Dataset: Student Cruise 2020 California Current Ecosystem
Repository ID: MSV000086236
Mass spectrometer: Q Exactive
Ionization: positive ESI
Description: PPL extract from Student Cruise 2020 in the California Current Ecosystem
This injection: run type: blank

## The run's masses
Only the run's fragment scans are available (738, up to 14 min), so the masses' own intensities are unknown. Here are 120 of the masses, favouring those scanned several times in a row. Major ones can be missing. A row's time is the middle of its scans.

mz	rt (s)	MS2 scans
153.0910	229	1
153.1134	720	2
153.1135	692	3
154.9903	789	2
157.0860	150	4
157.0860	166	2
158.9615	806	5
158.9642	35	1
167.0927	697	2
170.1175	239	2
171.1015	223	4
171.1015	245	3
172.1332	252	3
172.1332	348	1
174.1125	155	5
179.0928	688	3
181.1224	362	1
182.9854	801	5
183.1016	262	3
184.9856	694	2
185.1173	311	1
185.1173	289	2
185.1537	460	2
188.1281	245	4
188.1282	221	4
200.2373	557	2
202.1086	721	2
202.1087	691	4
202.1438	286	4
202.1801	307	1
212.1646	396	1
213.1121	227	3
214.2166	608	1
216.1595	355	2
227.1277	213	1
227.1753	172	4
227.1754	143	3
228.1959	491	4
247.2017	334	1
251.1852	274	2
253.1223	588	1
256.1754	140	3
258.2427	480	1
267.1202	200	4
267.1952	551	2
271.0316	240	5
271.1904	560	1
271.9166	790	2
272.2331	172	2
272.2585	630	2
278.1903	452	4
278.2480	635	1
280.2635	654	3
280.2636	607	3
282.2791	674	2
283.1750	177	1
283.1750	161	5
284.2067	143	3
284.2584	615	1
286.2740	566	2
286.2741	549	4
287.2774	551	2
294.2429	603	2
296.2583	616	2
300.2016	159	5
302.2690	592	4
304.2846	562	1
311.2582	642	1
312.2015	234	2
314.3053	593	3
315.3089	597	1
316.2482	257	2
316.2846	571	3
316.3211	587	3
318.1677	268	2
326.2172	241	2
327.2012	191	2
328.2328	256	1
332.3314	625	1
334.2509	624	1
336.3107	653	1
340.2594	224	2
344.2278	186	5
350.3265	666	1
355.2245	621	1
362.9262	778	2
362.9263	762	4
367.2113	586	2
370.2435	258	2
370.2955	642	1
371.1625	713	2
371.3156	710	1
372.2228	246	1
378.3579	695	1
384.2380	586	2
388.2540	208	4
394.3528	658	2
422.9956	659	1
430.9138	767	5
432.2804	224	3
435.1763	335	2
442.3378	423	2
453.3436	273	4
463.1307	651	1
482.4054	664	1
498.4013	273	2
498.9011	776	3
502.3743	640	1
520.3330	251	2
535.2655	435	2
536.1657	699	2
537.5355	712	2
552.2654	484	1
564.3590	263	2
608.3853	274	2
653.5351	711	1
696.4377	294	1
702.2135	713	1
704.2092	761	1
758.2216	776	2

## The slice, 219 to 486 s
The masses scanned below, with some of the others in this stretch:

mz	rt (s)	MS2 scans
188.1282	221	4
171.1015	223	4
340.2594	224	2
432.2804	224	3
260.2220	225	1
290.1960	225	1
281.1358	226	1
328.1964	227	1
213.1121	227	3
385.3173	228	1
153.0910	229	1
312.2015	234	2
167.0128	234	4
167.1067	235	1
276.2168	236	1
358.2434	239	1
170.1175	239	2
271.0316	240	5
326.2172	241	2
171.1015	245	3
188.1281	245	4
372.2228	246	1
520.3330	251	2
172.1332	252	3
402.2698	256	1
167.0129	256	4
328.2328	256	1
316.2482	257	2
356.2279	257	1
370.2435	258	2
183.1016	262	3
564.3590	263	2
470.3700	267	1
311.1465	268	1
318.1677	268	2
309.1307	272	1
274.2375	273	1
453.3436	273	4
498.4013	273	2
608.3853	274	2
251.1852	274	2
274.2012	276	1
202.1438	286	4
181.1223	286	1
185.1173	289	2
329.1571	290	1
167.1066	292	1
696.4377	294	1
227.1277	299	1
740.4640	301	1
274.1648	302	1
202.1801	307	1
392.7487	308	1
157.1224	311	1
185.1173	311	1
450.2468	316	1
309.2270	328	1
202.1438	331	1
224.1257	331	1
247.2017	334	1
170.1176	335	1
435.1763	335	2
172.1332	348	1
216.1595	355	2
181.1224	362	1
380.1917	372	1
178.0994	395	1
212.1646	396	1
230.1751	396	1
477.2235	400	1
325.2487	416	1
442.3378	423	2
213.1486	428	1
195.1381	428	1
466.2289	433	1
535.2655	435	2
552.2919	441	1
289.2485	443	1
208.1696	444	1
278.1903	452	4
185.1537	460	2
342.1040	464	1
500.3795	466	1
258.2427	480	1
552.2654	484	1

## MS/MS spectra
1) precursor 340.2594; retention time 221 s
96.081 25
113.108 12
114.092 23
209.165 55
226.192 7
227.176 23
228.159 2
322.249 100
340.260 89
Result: Likely O=C1CCCCCNC(=O)CCCCCNC(=O)CCCCCN1 (C18H33N3O3, [M+H]+). Estimated probability 0.75. Class: Lactams.
Assigned peaks:
- 340.260 = precursor
- 322.249 = C18H32N3O2+
- 227.176 = C12H23N2O2+
- 226.192 = C12H24N3O+
- 209.165 = C12H21N2O+
- 114.092 = C6H12NO+
- 113.108 = C6H13N2+
- 96.081 = C6H10N+
Possible structures for C18H33N3O3 [M+H]+ (probability):
- O=C1CCCCCNC(=O)CCCCCNC(=O)CCCCCN1, p=0.75
- none of these, p=0.25

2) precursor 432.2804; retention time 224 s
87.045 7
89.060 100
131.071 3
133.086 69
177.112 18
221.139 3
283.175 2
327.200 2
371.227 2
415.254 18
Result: Likely Nonaethylene glycol, OCCOCCOCCOCCOCCOCCOCCOCCOCCO (C18H38O10, [M+NH4]+). Estimated probability 0.88.
Assigned peaks:
- 415.254 = C18H39O10+
- 177.112 = C8H17O4+
- 133.086 = C6H13O3+
- 89.060 = C4H9O2+
- 87.045 = C4H7O2+
Possible structures for C18H38O10 [M+NH4]+ (probability):
- Nonaethylene glycol, OCCOCCOCCOCCOCCOCCOCCOCCOCCO, p=0.88
- none of these, p=0.12

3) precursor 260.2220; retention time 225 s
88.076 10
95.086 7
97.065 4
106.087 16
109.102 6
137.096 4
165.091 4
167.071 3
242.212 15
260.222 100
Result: Ion formula C14H30NO3+; adduct and structure open. Estimated probability 0.99.
Assigned peaks:
- 260.222 = precursor
- 242.212 = C14H28NO2+
- 137.096 = C9H13O+
- 109.102 = C8H13+
- 106.087 = C4H12NO2+
- 97.065 = C6H9O+
- 95.086 = C7H11+
- 88.076 = C4H10NO+

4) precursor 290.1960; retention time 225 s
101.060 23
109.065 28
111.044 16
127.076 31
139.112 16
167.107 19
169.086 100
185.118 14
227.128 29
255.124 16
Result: Best ion formula, uncertain: C14H28NO5+. Estimated probability 0.55.
Assigned peaks:
- 227.128 = C12H19O4+
- 185.118 = C10H17O3+
- 139.112 = C9H15O+
- 127.076 = C7H11O2+
- 111.044 = C6H7O2+
- 109.065 = C7H9O+
- 101.060 = C5H9O2+

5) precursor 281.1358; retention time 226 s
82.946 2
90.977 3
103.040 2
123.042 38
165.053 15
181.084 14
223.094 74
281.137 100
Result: C13H22NaO5+; most likely C13H22O5 as [M+Na]+. No structure assigned. Estimated probability 0.76.
Assigned peaks:
- 281.137 = precursor
- 223.094 = C10H16NaO4+
- 181.084 = C8H14NaO3+
- 165.053 = C7H10NaO3+
- 123.042 = C5H8NaO2+

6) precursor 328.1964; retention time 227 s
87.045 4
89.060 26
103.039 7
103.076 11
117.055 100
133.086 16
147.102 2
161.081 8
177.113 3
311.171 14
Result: Likely COC(=O)COCCOCCOCCOCCOCCO (C13H26O8, [M+NH4]+). Estimated probability 0.72. Class: Carboxylic acids and derivatives.
Assigned peaks:
- 311.171 = C13H27O8+
- 161.081 = C7H13O4+
- 133.086 = C6H13O3+
- 117.055 = C5H9O3+
- 103.076 = C5H11O2+
- 103.039 = C4H7O3+
- 89.060 = C4H9O2+
- 87.045 = C4H7O2+
Possible structures for C13H26O8 [M+NH4]+ (probability):
- COC(=O)COCCOCCOCCOCCOCCO, p=0.72
- none of these, p=0.28

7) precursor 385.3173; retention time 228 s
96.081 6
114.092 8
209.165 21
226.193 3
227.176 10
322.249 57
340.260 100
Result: Losses from the precursor: C2H7N to 340.260. Low-mass fragments fit 114.092 C6H12NO+, 96.081 C6H10N+.

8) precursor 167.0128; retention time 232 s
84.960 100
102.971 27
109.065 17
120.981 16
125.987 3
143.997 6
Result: Reads as inorganic or metal-containing ion. Estimated probability 0.80.

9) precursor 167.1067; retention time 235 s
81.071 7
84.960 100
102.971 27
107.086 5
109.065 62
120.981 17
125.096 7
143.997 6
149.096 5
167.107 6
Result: C10H15O2+; most likely C10H14O2 as [M+H]+. No structure assigned. Some main peaks are unassigned, so the spectrum may be mixed.

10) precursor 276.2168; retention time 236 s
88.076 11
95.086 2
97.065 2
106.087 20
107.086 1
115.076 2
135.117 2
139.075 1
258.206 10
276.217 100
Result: C14H30NO4+; most likely C14H29NO4 as [M+H]+. No structure assigned. Estimated probability 0.95. Class: Fatty Acyls.
Assigned peaks:
- 276.217 = precursor
- 258.206 = C14H28NO3+
- 139.075 = C8H11O2+
- 135.117 = C10H15+
- 115.076 = C6H11O2+
- 107.086 = C8H11+
- 106.087 = C4H12NO2+
- 97.065 = C6H9O+
- 95.086 = C7H11+
- 88.076 = C4H10NO+

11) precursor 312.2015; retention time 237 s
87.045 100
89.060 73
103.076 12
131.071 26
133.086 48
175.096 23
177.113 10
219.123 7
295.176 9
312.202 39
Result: C13H30NO7+; most likely C13H26O7 as [M+NH4]+. No structure assigned. Estimated probability 0.80.
Assigned peaks:
- 312.202 = precursor
- 295.176 = C13H27O7+
- 219.123 = C10H19O5+
- 177.113 = C8H17O4+
- 133.086 = C6H13O3+
- 131.071 = C6H11O3+
- 103.076 = C5H11O2+
- 89.060 = C4H9O2+
- 87.045 = C4H7O2+
Possible structures for C13H26O7 [M+NH4]+ (probability):
- COCCOCCOCCOCCOCCC(=O)OC, p=0.29
- OCCOCCOCCOCCOCCOCC1CO1, p=0.04
- COCCOCCOCCOCCOCCOCC=O, p=0.04
- none of these, p=0.63

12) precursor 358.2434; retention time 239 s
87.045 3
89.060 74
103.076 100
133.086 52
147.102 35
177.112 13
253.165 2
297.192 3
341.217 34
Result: Likely COCCOCCOCCOCCOCCOCCOCCO (C15H32O8, [M+NH4]+). Estimated probability 0.76. Class: Organooxygen compounds.
Assigned peaks:
- 341.217 = C15H33O8+
- 177.112 = C8H17O4+
- 147.102 = C7H15O3+
- 133.086 = C6H13O3+
- 103.076 = C5H11O2+
- 89.060 = C4H9O2+
Possible structures for C15H32O8 [M+NH4]+ (probability):
- COCCOCCOCCOCCOCCOCCOCCO, p=0.76
- none of these, p=0.24

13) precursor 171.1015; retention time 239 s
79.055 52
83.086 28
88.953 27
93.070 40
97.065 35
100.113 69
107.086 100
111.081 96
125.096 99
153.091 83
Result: Ion formula C9H15O3+; adduct and structure open. Estimated probability 1.00.
Assigned peaks:
- 153.091 = C9H13O2+
- 125.096 = C8H13O+
- 111.081 = C7H11O+
- 107.086 = C8H11+
- 97.065 = C6H9O+
- 93.070 = C7H9+
- 83.086 = C6H11+
- 79.055 = C6H7+

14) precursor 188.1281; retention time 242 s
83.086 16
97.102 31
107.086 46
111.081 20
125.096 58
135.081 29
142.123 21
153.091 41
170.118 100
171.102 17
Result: Tentatively 9-amino-9-oxononanoic acid, NC(=O)CCCCCCCC(=O)O (C9H17NO3, [M+H]+). Estimated probability 0.53.
Assigned peaks:
- 171.102 = C9H15O3+
- 170.118 = C9H16NO2+
- 153.091 = C9H13O2+
- 142.123 = C8H16NO+
- 135.081 = C9H11O+
- 125.096 = C8H13O+
- 111.081 = C7H11O+
- 107.086 = C8H11+
- 97.102 = C7H13+
- 83.086 = C6H11+
Possible structures for C9H17NO3 [M+H]+ (probability):
- 9-amino-9-oxononanoic acid, NC(=O)CCCCCCCC(=O)O, p=0.53
- 8-amino-7-oxononanoic acid, CC(N)C(=O)CCCCCC(=O)O, p=0.07
- 8-amino-2-methyl-8-oxooctanoic acid, CC(CCCCCC(N)=O)C(=O)O, p=0.05
- none of these, p=0.35

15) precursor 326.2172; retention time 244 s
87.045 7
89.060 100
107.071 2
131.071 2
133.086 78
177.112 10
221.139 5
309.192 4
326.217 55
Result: C14H32NO7+; most likely C14H28O7 as [M+NH4]+. No structure assigned. Estimated probability 0.93.
Assigned peaks:
- 326.217 = precursor
- 221.139 = C10H21O5+
- 177.112 = C8H17O4+
- 133.086 = C6H13O3+
- 89.060 = C4H9O2+
- 87.045 = C4H7O2+
Possible structures (probability):
- 21-Crown-7, C1COCCOCCOCCOCCOCCOCCO1 as [M+NH4]+, p=0.45
- C=COCCOCCOCCOCCOCCOCCO as [M+NH4]+, p=0.12
- 2-methyl-1,3,6,9,12,15,18-heptaoxacycloicosane, CC1OCCOCCOCCOCCOCCOCCO1 as [M+NH4]+, p=0.07
- NCCOCCOCCOCCOCCOCCOCCO as [M+H]+, p=0.03
- none of these, p=0.33

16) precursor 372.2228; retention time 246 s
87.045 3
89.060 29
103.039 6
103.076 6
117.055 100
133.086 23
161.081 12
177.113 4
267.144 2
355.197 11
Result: Likely COC(=O)COCCOCCOCCOCCOCCOCCO (C15H30O9, [M+NH4]+). Estimated probability 0.73. Class: Carboxylic acids and derivatives.
Assigned peaks:
- 355.197 = C15H31O9+
- 177.113 = C8H17O4+
- 161.081 = C7H13O4+
- 133.086 = C6H13O3+
- 117.055 = C5H9O3+
- 103.076 = C5H11O2+
- 103.039 = C4H7O3+
- 89.060 = C4H9O2+
Possible structures for C15H30O9 [M+NH4]+ (probability):
- COC(=O)COCCOCCOCCOCCOCCOCCO, p=0.73
- O=C(O)CCOCCOCCOCCOCCOCCOCCO, p=0.05
- none of these, p=0.22

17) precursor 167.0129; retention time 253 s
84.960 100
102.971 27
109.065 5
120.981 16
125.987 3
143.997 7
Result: Reads as inorganic or metal-containing ion. Estimated probability 0.80.

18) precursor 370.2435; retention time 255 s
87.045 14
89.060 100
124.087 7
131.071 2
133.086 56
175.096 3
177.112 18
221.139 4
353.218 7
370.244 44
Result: C16H36NO8+; most likely C16H32O8 as [M+NH4]+. No structure assigned. Estimated probability 0.89.
Assigned peaks:
- 370.244 = precursor
- 353.218 = C16H33O8+
- 221.139 = C10H21O5+
- 177.112 = C8H17O4+
- 133.086 = C6H13O3+
- 89.060 = C4H9O2+
- 87.045 = C4H7O2+
Possible structures (probability):
- 1,4,7,10,13,16,19,22-octaoxacyclotetracosane, C1COCCOCCOCCOCCOCCOCCOCCO1 as [M+NH4]+, p=0.35
- NCCOCCOCCOCCOCCOCCOCCOCCO as [M+H]+, p=0.04
- none of these, p=0.61

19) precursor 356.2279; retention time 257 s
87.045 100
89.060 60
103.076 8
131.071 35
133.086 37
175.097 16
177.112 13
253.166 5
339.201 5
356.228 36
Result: C15H34NO8+; most likely C15H30O8 as [M+NH4]+. No structure assigned. Estimated probability 0.92.
Assigned peaks:
- 356.228 = precursor
- 339.201 = C15H31O8+
- 253.166 = C11H25O6+
- 177.112 = C8H17O4+
- 175.097 = C8H15O4+
- 133.086 = C6H13O3+
- 131.071 = C6H11O3+
- 103.076 = C5H11O2+
- 89.060 = C4H9O2+
- 87.045 = C4H7O2+
Possible structures for C15H30O8 [M+NH4]+ (probability):
- COCCOCCOCCOCCOCCOCCC(=O)OC, p=0.40
- COCCOCCOCCOCCOCCOCCOCC=O, p=0.04
- none of these, p=0.56

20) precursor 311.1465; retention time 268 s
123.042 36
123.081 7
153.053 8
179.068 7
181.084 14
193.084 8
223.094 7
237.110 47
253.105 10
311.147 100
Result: C14H24NaO6+; most likely C14H24O6 as [M+Na]+. No structure assigned. Estimated probability 0.94.
Assigned peaks:
- 311.147 = precursor
- 253.105 = C11H18NaO5+
- 237.110 = C11H18NaO4+
- 223.094 = C10H16NaO4+
- 193.084 = C9H14NaO3+
- 181.084 = C8H14NaO3+
- 179.068 = C8H12NaO3+
- 153.053 = C6H10NaO3+
- 123.081 = C8H11O+
- 123.042 = C5H8NaO2+

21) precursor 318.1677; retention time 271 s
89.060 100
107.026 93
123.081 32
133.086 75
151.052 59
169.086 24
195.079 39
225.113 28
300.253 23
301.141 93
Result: Ion formula C12H29ClNO6+; adduct and structure open. Estimated probability 0.98. Class: Organooxygen compounds.
Assigned peaks:
- 301.141 = C12H26ClO6+
- 169.086 = C9H13O3+
- 151.052 = C6H12ClO2+
- 133.086 = C6H13O3+
- 123.081 = C8H11O+
- 107.026 = C4H8ClO+
- 89.060 = C4H9O2+

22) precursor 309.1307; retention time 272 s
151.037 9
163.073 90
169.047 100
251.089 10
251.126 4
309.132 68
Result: C14H22NaO6+; most likely C14H22O6 as [M+Na]+. No structure assigned. Estimated probability 0.99.
Assigned peaks:
- 309.132 = precursor
- 251.126 = C12H20NaO4+
- 251.089 = C11H16NaO5+
- 169.047 = C6H10NaO4+
- 163.073 = C8H12NaO2+
- 151.037 = C6H8NaO3+

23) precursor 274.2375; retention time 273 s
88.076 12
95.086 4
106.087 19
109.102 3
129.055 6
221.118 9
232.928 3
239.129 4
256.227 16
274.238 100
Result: Ion formula C15H32NO3+; adduct and structure open. Estimated probability 1.00.
Assigned peaks:
- 274.238 = precursor
- 256.227 = C15H30NO2+
- 129.055 = C6H9O3+
- 109.102 = C8H13+
- 106.087 = C4H12NO2+
- 95.086 = C7H11+
- 88.076 = C4H10NO+

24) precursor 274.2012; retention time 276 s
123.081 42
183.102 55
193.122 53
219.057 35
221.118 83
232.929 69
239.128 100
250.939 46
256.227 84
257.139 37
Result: Best ion formula, uncertain: C14H28NO4+.

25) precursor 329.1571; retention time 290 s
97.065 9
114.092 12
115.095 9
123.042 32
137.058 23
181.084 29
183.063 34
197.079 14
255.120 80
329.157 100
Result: C14H26NaO7+; most likely C14H26O7 as [M+Na]+. No structure assigned. Estimated probability 0.81.
Assigned peaks:
- 329.157 = precursor
- 197.079 = C8H14NaO4+
- 183.063 = C7H12NaO4+
- 181.084 = C8H14NaO3+
- 137.058 = C6H10NaO2+
- 123.042 = C5H8NaO2+
- 97.065 = C6H9O+

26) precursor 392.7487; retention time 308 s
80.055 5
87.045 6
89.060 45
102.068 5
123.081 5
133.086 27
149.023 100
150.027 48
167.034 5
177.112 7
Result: Low-mass fragments fit 149.023 C8H5O3+, 133.086 C6H13O3+, 89.060 C4H9O2+. Possible markers: 149.023 (phthalate), 133.086 (polyethylene glycol unit), 89.060 (polyethylene glycol unit).

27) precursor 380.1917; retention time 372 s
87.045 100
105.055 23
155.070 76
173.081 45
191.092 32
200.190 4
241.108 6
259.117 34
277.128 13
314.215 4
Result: Likely CC(O)CC(=O)OC(C)CC(=O)OC(C)CC(=O)OC(C)CC(=O)O (C16H26O9, [M+NH4]+). Estimated probability 0.71. Class: Carboxylic acids and derivatives.
Assigned peaks:
- 277.128 = C12H21O7+
- 191.092 = C8H15O5+
- 173.081 = C8H13O4+
- 155.070 = C8H11O3+
- 105.055 = C4H9O3+
- 87.045 = C4H7O2+
Possible structures for C16H26O9 [M+NH4]+ (probability):
- CC(O)CC(=O)OC(C)CC(=O)OC(C)CC(=O)OC(C)CC(=O)O, p=0.71
- none of these, p=0.29

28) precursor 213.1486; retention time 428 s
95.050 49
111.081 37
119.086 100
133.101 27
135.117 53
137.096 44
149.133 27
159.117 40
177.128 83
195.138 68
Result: C12H21O3+; most likely C12H20O3 as [M+H]+. No structure assigned. Estimated probability 0.88.
Assigned peaks:
- 195.138 = C12H19O2+
- 177.128 = C12H17O+
- 159.117 = C12H15+
- 149.133 = C11H17+
- 137.096 = C9H13O+
- 135.117 = C10H15+
- 133.101 = C10H13+
- 119.086 = C9H11+
- 111.081 = C7H11O+
- 95.050 = C6H7O+

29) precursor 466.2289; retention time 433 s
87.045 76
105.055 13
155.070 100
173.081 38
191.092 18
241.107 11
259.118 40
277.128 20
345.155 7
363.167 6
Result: Likely CC(O)CC(=O)OC(C)CC(=O)OC(C)CC(=O)OC(C)CC(=O)OC(C)CC(=O)O (C20H32O11, [M+NH4]+). Estimated probability 0.74. Class: Carboxylic acids and derivatives.
Assigned peaks:
- 363.167 = C16H27O9+
- 345.155 = C16H25O8+
- 277.128 = C12H21O7+
- 259.118 = C12H19O6+
- 191.092 = C8H15O5+
- 173.081 = C8H13O4+
- 155.070 = C8H11O3+
- 105.055 = C4H9O3+
- 87.045 = C4H7O2+
Possible structures for C20H32O11 [M+NH4]+ (probability):
- CC(O)CC(=O)OC(C)CC(=O)OC(C)CC(=O)OC(C)CC(=O)OC(C)CC(=O)O, p=0.74
- none of these, p=0.26

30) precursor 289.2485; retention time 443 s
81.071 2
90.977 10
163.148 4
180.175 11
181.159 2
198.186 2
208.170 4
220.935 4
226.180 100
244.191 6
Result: Best ion formula, uncertain: C15H33N2O3+. Estimated probability 0.61.
Assigned peaks:
- 244.191 = C13H26NO3+
- 226.180 = C13H24NO2+
- 208.170 = C13H22NO+
- 180.175 = C12H22N+
- 163.148 = C12H19+

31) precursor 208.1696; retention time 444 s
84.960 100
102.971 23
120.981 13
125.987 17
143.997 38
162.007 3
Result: Best ion formula, uncertain: C13H22NO+. This ion alone may not settle the call. Some main peaks are unassigned, so the spectrum may be mixed.

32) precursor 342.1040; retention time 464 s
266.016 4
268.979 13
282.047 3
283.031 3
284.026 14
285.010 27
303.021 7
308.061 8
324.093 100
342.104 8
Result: Ranked ion formulas (unconfirmed): C15H21ClN3O2S+ 0.28; C12H24NO6S2+ 0.10. Losses from the precursor: H2O to 324.093.

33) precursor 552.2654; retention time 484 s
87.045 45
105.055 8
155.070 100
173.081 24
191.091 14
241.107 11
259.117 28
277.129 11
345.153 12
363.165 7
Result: Likely CC(O)CC(=O)OC(C)CC(=O)OC(C)CC(=O)OC(C)CC(=O)OC(C)CC(=O)OC(C)CC(=O)O (C24H38O13, [M+NH4]+). Estimated probability 0.76. Class: Carboxylic acids and derivatives.
Assigned peaks:
- 277.129 = C12H21O7+
- 259.117 = C12H19O6+
- 241.107 = C12H17O5+
- 191.091 = C8H15O5+
- 173.081 = C8H13O4+
- 155.070 = C8H11O3+
- 105.055 = C4H9O3+
- 87.045 = C4H7O2+
Possible structures for C24H38O13 [M+NH4]+ (probability):
- CC(O)CC(=O)OC(C)CC(=O)OC(C)CC(=O)OC(C)CC(=O)OC(C)CC(=O)OC(C)CC(=O)O, p=0.76
- none of these, p=0.24

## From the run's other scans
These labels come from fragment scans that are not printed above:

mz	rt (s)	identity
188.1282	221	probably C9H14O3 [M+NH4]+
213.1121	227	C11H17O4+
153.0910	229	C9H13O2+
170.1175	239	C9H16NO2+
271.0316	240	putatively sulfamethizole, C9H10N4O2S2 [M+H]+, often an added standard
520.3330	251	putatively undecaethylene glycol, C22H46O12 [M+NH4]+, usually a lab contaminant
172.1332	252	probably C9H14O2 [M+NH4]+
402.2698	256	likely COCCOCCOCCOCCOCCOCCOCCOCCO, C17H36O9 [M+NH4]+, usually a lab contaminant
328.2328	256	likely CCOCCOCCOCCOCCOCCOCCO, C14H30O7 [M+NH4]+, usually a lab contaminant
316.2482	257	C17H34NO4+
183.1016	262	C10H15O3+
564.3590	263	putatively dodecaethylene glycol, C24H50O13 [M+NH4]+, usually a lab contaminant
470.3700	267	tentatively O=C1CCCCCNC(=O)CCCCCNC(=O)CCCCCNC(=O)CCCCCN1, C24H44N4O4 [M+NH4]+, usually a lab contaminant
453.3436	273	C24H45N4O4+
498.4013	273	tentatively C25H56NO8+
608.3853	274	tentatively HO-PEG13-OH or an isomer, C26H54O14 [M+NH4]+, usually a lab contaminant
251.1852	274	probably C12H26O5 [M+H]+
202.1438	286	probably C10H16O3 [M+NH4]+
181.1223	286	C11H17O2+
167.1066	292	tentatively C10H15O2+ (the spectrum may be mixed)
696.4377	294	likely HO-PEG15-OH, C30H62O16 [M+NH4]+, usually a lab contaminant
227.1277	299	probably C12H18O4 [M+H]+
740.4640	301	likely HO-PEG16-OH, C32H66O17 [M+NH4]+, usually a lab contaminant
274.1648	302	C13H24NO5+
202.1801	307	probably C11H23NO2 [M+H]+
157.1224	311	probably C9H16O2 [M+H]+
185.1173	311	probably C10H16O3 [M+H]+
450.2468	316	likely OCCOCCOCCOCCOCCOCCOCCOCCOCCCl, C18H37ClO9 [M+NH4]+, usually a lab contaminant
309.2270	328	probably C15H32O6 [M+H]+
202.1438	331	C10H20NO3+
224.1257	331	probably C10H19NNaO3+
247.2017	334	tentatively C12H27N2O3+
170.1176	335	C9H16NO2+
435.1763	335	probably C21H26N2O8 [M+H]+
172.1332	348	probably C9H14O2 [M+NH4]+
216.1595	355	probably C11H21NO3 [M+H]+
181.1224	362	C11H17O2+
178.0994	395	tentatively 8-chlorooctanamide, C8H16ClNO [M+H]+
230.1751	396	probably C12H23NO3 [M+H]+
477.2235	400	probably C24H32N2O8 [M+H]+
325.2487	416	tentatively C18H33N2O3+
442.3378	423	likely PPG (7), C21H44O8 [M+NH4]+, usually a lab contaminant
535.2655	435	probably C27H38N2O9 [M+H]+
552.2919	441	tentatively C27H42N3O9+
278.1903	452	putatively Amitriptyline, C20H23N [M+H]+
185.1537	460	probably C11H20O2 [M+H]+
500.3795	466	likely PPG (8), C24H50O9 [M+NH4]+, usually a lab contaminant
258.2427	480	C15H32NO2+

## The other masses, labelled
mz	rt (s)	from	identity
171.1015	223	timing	probably [M+H]+ of the molecule that gives 188.1282 (C9H14O3)
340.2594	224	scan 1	likely O=C1CCCCCNC(=O)CCCCCNC(=O)CCCCCN1, C18H33N3O3 [M+H]+, usually a lab contaminant
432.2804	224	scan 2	likely Nonaethylene glycol, C18H38O10 [M+NH4]+, usually a lab contaminant
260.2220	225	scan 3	C14H30NO3+
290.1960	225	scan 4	tentatively C14H28NO5+
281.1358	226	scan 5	probably C13H22O5 [M+Na]+
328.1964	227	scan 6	likely COC(=O)COCCOCCOCCOCCOCCO, C13H26O8 [M+NH4]+, usually a lab contaminant
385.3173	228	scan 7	unknown
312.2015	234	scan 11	probably C13H26O7 [M+NH4]+, in a PEG-type series, so probably a contaminant
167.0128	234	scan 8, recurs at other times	probably an inorganic or metal-containing ion (perhaps background, or a peak's tail)
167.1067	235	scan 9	probably C10H14O2 [M+H]+ (the spectrum may be mixed)
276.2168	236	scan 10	probably C14H29NO4 [M+H]+
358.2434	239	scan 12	likely COCCOCCOCCOCCOCCOCCOCCO, C15H32O8 [M+NH4]+, usually a lab contaminant
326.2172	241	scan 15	probably C14H28O7 [M+NH4]+
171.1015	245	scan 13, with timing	probably [M+H-NH3]+ of the molecule that gives 188.1281 (tentatively 9-amino-9-oxononanoic acid)
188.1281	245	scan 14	tentatively 9-amino-9-oxononanoic acid, C9H17NO3 [M+H]+
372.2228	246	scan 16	likely COC(=O)COCCOCCOCCOCCOCCOCCO, C15H30O9 [M+NH4]+, usually a lab contaminant
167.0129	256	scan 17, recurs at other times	probably an inorganic or metal-containing ion (perhaps background, or a peak's tail)
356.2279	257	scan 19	probably C15H30O8 [M+NH4]+, in a PEG-type series, so probably a contaminant
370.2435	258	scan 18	probably C16H32O8 [M+NH4]+
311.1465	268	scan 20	probably C14H24O6 [M+Na]+
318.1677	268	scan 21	C12H29ClNO6+
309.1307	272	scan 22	probably C14H22O6 [M+Na]+
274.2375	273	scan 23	C15H32NO3+
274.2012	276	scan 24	tentatively C14H28NO4+
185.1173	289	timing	probably [M+H]+ of the molecule that gives 202.1438 (C10H16O3)
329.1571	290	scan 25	probably C14H26O7 [M+Na]+
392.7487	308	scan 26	unknown
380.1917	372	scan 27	likely CC(O)CC(=O)OC(C)CC(=O)OC(C)CC(=O)OC(C)CC(=O)O, C16H26O9 [M+NH4]+
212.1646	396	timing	probably [M+H-H2O]+ of the molecule that gives 230.1751 (C12H23NO3)
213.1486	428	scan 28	probably C12H20O3 [M+H]+
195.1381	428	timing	probably [M+H-H2O]+ of the molecule that gives 213.1486 (C12H20O3)
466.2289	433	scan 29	likely CC(O)CC(=O)OC(C)CC(=O)OC(C)CC(=O)OC(C)CC(=O)OC(C)CC(=O)O, C20H32O11 [M+NH4]+
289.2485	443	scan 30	tentatively C15H33N2O3+
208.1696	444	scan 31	tentatively C13H22NO+ (the spectrum may be mixed)
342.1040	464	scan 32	unknown
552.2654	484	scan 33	likely CC(O)CC(=O)OC(C)CC(=O)OC(C)CC(=O)OC(C)CC(=O)OC(C)CC(=O)OC(C)CC(=O)O, C24H38O13 [M+NH4]+, usually a lab contaminant

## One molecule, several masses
- At 221 s, 2 masses probably come from one molecule, C9H14O3: 188.1282 [M+NH4]+ and 171.1015 [M+H]+.
- At 245 s, 2 masses probably come from one molecule, tentatively 9-amino-9-oxononanoic acid (C9H17NO3): 188.1281 [M+H]+ and 171.1015 [M+H-NH3]+.
- At 286 s, 2 masses probably come from one molecule, C10H16O3: 202.1438 [M+NH4]+ and 185.1173 [M+H]+.
- At 396 s, 2 masses probably come from one molecule, C12H23NO3: 230.1751 [M+H]+ and 212.1646 [M+H-H2O]+.
- At 428 s, 2 masses probably come from one molecule, C12H20O3: 213.1486 [M+H]+ and 195.1381 [M+H-H2O]+.